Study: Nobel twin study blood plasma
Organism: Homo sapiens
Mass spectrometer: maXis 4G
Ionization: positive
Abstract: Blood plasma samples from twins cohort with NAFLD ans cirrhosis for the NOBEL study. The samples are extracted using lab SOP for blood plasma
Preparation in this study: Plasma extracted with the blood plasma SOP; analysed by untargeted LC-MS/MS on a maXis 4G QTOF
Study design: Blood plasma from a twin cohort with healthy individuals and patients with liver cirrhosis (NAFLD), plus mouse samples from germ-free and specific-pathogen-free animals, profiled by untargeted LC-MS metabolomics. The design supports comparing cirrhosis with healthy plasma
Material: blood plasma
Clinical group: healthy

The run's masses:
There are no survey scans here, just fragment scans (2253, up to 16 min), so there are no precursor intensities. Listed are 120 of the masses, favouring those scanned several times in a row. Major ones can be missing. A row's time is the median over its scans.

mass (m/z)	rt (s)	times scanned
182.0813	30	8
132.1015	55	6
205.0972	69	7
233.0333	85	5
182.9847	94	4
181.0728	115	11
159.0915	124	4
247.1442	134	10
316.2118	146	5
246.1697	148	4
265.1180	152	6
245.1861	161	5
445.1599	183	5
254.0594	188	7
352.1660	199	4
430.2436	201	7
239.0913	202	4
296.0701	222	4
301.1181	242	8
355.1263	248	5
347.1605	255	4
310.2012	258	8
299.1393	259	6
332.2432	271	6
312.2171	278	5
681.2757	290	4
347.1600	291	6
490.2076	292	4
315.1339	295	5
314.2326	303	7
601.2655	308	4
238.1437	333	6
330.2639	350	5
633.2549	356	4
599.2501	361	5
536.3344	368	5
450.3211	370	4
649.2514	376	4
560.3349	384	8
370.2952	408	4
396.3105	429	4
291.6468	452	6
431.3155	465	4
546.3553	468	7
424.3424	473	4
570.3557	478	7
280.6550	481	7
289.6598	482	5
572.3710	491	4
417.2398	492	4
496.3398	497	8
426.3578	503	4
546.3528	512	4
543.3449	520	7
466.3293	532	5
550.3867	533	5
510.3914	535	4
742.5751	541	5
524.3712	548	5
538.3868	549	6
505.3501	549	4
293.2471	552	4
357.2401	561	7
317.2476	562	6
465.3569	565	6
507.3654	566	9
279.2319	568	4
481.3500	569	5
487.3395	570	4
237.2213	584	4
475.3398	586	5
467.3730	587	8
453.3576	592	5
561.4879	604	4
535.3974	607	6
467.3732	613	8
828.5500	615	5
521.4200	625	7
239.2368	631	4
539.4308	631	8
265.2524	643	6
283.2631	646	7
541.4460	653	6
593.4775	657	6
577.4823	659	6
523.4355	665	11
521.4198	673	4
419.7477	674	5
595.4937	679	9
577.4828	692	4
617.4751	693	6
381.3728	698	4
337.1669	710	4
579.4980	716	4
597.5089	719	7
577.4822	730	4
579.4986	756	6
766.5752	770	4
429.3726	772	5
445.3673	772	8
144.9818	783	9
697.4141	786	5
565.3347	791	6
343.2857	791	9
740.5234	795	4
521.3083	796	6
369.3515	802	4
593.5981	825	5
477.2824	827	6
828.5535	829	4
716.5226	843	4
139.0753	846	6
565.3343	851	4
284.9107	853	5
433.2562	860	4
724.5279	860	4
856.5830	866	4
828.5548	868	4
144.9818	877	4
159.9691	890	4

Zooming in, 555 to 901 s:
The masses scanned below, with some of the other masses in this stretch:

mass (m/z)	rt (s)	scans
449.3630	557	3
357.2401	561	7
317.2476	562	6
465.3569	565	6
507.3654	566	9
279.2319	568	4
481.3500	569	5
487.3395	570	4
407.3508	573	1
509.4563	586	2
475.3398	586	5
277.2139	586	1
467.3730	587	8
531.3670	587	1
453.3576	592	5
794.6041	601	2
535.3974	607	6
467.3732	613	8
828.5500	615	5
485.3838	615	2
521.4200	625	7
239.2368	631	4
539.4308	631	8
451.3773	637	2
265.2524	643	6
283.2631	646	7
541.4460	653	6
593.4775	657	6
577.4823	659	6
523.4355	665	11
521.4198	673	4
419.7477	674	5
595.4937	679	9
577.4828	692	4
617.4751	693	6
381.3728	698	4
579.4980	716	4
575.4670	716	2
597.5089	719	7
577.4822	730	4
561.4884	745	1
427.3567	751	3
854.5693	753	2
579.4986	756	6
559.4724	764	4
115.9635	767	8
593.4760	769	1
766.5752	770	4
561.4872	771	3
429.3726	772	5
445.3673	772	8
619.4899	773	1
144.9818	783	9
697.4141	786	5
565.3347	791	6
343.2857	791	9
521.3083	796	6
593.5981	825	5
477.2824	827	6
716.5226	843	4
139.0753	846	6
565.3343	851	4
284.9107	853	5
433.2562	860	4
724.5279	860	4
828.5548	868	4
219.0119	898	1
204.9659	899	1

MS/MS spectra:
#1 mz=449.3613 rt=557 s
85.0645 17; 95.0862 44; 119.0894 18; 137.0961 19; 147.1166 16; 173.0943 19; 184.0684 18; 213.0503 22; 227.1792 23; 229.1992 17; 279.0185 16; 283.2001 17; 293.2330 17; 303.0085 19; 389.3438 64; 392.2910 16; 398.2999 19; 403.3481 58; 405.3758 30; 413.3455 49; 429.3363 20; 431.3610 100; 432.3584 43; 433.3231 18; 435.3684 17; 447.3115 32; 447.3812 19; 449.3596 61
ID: Tentative composition C28H49O4+. A better scan would help confirm this.

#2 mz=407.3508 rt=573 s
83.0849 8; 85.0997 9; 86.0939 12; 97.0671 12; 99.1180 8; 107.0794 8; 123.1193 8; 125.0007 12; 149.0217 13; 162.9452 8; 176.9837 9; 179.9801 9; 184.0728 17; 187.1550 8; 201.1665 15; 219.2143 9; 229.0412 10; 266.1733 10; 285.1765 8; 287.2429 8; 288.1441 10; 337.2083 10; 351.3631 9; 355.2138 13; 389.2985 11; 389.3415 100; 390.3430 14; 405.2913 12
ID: Tentative composition C26H47O3+. A better scan would help confirm this. Much of the strong signal is not assigned to this ion.

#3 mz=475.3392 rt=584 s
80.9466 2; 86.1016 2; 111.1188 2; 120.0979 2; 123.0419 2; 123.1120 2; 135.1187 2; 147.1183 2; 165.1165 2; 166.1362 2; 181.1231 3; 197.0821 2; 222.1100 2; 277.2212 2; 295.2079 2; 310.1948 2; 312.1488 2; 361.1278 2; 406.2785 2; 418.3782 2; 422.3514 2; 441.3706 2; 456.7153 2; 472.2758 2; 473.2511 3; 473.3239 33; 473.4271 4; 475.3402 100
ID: Tentative composition C27H48NaO5+.

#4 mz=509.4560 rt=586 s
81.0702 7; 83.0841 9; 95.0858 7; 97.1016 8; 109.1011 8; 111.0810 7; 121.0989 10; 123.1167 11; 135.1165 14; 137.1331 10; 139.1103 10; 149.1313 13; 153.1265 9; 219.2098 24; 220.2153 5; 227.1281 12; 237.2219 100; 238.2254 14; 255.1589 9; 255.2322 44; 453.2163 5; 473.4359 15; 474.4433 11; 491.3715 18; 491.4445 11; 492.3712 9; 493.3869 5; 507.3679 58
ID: The ion is C32H61O4+.

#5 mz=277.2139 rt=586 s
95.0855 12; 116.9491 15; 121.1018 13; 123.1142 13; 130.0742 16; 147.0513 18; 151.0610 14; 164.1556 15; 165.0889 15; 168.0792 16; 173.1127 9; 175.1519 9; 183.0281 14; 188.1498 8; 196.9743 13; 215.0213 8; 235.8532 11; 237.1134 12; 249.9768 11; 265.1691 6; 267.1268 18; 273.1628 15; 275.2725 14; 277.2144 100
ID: The ion is C16H30NaO2+. This ion alone may not settle the call.

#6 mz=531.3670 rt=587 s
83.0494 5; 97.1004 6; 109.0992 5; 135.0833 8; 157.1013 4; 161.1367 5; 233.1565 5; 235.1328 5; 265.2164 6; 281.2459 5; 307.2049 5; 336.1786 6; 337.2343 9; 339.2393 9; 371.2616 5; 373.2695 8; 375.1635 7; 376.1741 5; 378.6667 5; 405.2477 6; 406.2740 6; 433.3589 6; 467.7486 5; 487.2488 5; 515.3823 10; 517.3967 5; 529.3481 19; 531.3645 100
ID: Tentative composition C30H52NaO6+. A better scan would help confirm this.

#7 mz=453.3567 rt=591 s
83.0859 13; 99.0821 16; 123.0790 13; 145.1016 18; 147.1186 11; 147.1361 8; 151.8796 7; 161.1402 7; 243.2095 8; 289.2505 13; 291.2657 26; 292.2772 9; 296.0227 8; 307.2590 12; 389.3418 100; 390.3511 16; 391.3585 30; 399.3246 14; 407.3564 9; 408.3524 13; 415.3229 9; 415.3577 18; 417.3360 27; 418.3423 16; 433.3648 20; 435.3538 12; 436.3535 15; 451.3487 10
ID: Tentative composition C27H49O5+. Class: Steroids and steroid derivatives.
Annotated peaks: 83.0859 C6H11+; 145.1016 C11H13+; 243.2095 C18H27+; 389.3418 C26H45O2+ loss of CH2O2 + H2O; 399.3246 C27H43O2+ loss of 3 H2O; 417.3360 C27H45O3+ loss of 2 H2O; 418.3423 C27H46O3+•; 436.3535 C27H48O4+•

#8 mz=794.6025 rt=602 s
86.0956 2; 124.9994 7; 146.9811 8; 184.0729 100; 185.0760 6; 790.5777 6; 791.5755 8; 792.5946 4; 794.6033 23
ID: Tentative composition C46H85NO7P+. Class: Glycerophospholipids.
Annotated peaks: 124.9994 C2H6O4P+; 184.0729 C5H15NO4P+; 794.6033 C46H85NO7P+ precursor

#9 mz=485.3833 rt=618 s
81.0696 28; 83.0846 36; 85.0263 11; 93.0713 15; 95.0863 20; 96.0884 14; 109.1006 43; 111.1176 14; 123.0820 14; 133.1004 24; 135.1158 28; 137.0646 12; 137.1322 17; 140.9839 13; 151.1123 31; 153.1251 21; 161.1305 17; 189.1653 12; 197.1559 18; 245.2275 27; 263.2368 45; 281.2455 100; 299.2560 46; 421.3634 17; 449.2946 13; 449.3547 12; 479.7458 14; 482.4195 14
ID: Tentative composition C28H53O6+.

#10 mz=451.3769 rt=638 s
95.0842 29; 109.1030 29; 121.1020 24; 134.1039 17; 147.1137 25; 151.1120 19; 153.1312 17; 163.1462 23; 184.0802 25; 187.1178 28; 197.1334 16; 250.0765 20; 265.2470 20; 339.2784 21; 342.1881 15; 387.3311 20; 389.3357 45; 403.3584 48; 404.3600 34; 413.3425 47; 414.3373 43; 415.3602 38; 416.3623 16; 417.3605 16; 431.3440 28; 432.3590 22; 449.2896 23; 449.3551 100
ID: The ion is C28H51O4+. A better scan would help confirm this. Much of the strong signal is not assigned to this ion.

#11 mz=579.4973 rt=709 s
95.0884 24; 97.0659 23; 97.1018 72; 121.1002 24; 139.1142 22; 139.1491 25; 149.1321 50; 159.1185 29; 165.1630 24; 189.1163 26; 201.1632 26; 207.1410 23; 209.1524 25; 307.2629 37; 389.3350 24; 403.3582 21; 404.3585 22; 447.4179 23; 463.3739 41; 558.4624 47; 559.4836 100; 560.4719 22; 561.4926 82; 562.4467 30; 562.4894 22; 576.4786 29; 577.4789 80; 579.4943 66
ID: Tentative composition C36H67O5+. A better scan would help confirm this.

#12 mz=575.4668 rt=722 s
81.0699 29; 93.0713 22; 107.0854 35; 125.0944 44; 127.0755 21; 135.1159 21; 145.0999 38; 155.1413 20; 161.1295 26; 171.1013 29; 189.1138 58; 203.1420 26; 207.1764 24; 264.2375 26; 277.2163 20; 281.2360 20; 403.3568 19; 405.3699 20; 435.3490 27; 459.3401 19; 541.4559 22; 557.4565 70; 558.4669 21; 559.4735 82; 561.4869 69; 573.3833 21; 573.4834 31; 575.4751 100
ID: Neutral losses: H2O to 557.4565. By mass alone: 171.1013 C9H15O3+, 135.1159 C10H15+, 127.0755 C7H11O2+, 107.0854 C8H11+, 81.0699 C6H9+.

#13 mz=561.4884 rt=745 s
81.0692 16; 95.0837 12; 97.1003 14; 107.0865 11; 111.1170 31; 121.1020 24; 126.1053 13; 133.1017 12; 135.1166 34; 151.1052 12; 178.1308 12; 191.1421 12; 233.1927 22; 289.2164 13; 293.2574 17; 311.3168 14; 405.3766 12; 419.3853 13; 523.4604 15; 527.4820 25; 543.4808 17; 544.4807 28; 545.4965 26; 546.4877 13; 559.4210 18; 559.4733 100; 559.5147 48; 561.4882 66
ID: Tentative composition C36H65O4+.

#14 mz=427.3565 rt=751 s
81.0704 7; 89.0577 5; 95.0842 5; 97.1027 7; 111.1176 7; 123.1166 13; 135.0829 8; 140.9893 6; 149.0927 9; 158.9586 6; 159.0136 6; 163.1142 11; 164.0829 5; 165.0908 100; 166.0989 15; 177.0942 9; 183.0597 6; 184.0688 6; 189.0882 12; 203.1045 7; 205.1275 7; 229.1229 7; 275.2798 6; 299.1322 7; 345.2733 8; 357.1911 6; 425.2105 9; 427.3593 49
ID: Ion C29H47O2+, likely [M+H]+ of C29H46O2; structure open. Class: Prenol lipids.
Structure candidates for C29H46O2 [M+H]+, most likely first: CC(C)=CCCC(C)=CCCC(C)CCCC1(C)CCc2c(C)c(O)c(C)c(C)c2O1: 32%; C=CC(C(C)CCC=C(C)CCCC(C)C)C1(C)CCc2c(C)c(O)c(C)c(C)c2O1: 4%; Cc1c(C)c2c(c(C)c1O)CCC(C)(CCCC(C)CC=CC(C)C=CCC(C)C)O2: 4%; something else: 60%
Annotated peaks: 81.0704 C6H9+; 123.1166 C9H15+; 165.0908 C10H13O2+; 166.0989 C10H14O2+•; 427.3593 C29H47O2+ precursor

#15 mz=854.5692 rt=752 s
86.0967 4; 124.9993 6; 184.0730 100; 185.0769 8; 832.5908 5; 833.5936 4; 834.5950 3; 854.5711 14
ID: Tentative composition C48H82NNaO8P+. This ion alone may not settle the call.
Annotated peaks: 86.0967 C5H12N+; 854.5711 C48H82NNaO8P+ precursor

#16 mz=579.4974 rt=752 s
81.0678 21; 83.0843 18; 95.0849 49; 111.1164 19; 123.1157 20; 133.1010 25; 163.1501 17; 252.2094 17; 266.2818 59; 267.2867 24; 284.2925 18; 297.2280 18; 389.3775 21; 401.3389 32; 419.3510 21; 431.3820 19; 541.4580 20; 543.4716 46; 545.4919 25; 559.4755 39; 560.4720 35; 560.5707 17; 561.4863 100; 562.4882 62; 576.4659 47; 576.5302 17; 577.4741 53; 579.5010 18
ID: The ion is C36H67O5+. Much of the strong signal is not assigned to this ion.

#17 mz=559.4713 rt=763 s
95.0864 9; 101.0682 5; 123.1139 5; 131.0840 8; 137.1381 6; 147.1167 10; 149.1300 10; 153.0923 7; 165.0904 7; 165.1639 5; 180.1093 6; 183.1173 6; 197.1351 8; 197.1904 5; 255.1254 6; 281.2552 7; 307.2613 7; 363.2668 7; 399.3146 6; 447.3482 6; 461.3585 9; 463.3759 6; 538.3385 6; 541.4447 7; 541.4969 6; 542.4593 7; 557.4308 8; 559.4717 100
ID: The ion is C36H63O4+. A better scan would help confirm this.

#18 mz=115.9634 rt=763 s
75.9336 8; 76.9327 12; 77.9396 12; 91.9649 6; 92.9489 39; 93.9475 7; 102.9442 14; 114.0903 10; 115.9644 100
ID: Reads as inorganic or metal-containing ion.

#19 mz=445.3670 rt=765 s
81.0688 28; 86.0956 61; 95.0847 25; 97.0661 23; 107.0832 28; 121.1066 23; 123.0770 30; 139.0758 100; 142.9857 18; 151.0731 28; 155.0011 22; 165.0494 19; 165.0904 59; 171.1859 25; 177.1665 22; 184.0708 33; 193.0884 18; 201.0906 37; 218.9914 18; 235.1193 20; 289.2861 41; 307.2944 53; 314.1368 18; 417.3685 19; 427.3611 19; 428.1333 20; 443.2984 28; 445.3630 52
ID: By mass alone: 95.0847 C7H11+, 86.0956 C5H12N+.

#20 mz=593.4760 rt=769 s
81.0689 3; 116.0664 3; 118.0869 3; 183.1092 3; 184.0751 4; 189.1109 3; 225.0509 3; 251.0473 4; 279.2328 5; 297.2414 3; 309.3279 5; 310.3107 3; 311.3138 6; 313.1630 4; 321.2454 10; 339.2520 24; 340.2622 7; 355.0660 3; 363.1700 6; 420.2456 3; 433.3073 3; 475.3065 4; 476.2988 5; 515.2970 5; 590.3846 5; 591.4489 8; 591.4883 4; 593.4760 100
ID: Tentative composition C34H66NaO6+. This ion alone may not settle the call.

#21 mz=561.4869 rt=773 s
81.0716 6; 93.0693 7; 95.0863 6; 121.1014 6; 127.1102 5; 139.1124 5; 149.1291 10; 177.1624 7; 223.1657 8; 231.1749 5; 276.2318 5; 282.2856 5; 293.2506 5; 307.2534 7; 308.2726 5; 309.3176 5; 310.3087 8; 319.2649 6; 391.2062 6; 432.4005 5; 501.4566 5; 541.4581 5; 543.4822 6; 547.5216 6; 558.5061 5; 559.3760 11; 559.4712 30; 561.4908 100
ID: By mass alone: 121.1014 C9H13+, 93.0693 C7H9+.

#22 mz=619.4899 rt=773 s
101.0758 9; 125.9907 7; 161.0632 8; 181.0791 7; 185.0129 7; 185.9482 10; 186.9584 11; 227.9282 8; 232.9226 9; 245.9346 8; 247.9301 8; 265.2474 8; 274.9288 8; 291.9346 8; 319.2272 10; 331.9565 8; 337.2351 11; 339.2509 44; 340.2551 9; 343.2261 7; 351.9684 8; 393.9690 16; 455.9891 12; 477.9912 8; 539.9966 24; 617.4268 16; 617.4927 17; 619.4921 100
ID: Tentative composition C36H68NaO6+.

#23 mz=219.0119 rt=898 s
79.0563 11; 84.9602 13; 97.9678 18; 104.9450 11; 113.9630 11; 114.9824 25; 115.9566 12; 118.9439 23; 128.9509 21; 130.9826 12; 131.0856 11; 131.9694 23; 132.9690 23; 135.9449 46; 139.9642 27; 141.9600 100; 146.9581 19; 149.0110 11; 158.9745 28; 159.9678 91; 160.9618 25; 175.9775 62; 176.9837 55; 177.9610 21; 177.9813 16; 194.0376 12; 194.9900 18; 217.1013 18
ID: Reads as inorganic or metal-containing ion.

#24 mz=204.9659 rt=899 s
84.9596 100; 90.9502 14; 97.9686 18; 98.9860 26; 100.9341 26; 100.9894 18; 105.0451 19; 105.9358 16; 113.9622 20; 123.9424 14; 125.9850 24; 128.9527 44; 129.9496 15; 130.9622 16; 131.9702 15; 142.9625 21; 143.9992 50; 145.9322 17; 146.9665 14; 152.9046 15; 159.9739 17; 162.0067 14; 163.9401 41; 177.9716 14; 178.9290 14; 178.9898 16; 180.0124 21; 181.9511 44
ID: Reads as inorganic or metal-containing ion.

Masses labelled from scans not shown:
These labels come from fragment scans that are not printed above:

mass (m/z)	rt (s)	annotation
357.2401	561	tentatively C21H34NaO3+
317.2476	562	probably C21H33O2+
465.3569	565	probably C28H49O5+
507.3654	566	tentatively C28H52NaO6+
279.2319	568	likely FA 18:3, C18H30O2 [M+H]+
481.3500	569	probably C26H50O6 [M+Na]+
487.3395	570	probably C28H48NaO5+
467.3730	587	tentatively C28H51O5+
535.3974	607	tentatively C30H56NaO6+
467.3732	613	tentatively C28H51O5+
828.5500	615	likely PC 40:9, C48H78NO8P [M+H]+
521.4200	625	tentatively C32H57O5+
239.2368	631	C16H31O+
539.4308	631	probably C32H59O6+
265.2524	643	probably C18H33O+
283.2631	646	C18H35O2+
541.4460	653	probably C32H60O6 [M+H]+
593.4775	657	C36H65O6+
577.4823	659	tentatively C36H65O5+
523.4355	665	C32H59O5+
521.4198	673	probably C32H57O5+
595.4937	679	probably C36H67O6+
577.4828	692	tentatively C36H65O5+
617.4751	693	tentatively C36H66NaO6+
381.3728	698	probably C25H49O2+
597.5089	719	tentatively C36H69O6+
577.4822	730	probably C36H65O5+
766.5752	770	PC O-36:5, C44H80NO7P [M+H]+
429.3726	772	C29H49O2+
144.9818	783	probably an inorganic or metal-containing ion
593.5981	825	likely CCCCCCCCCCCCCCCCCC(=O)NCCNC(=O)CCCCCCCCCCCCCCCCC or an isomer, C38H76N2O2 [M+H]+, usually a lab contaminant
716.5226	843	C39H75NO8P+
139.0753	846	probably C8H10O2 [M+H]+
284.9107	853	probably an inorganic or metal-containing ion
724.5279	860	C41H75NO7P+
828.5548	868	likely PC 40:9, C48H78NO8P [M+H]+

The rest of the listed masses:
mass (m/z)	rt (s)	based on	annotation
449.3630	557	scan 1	tentatively C28H49O4+
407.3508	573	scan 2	tentatively C26H47O3+ (the spectrum may be mixed)
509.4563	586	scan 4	probably C32H61O4+
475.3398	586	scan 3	tentatively C27H48NaO5+
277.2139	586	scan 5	probably C16H30NaO2+
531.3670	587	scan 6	tentatively C30H52NaO6+
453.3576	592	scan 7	tentatively C27H49O5+
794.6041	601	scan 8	tentatively C46H85NO7P+
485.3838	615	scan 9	tentatively C28H53O6+
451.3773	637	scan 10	probably C28H51O4+ (the spectrum may be mixed)
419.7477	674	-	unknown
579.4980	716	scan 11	tentatively C36H67O5+
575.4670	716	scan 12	unknown
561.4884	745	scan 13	tentatively C36H65O4+
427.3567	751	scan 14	probably C29H46O2 [M+H]+
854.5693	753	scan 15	tentatively C48H82NNaO8P+
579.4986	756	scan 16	probably C36H67O5+ (the spectrum may be mixed)
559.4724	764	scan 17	probably C36H63O4+
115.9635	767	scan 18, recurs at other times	probably an inorganic or metal-containing ion (perhaps background, or a peak's tail)
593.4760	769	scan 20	tentatively C34H66NaO6+
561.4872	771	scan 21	unknown
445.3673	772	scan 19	unknown
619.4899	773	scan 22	tentatively C36H68NaO6+
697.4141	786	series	likely an ethoxylated polymer, one of a series 44.026 Da apart in neutral mass
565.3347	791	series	likely an ethoxylated polymer, one of a series 44.026 Da apart in neutral mass
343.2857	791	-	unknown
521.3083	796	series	likely an ethoxylated polymer, one of a series 44.026 Da apart in neutral mass
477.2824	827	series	likely an ethoxylated polymer, one of a series 44.026 Da apart in neutral mass
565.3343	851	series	likely an ethoxylated polymer, one of a series 44.026 Da apart in neutral mass
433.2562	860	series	likely an ethoxylated polymer, one of a series 44.026 Da apart in neutral mass
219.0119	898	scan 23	probably an inorganic or metal-containing ion
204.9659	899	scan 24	probably an inorganic or metal-containing ion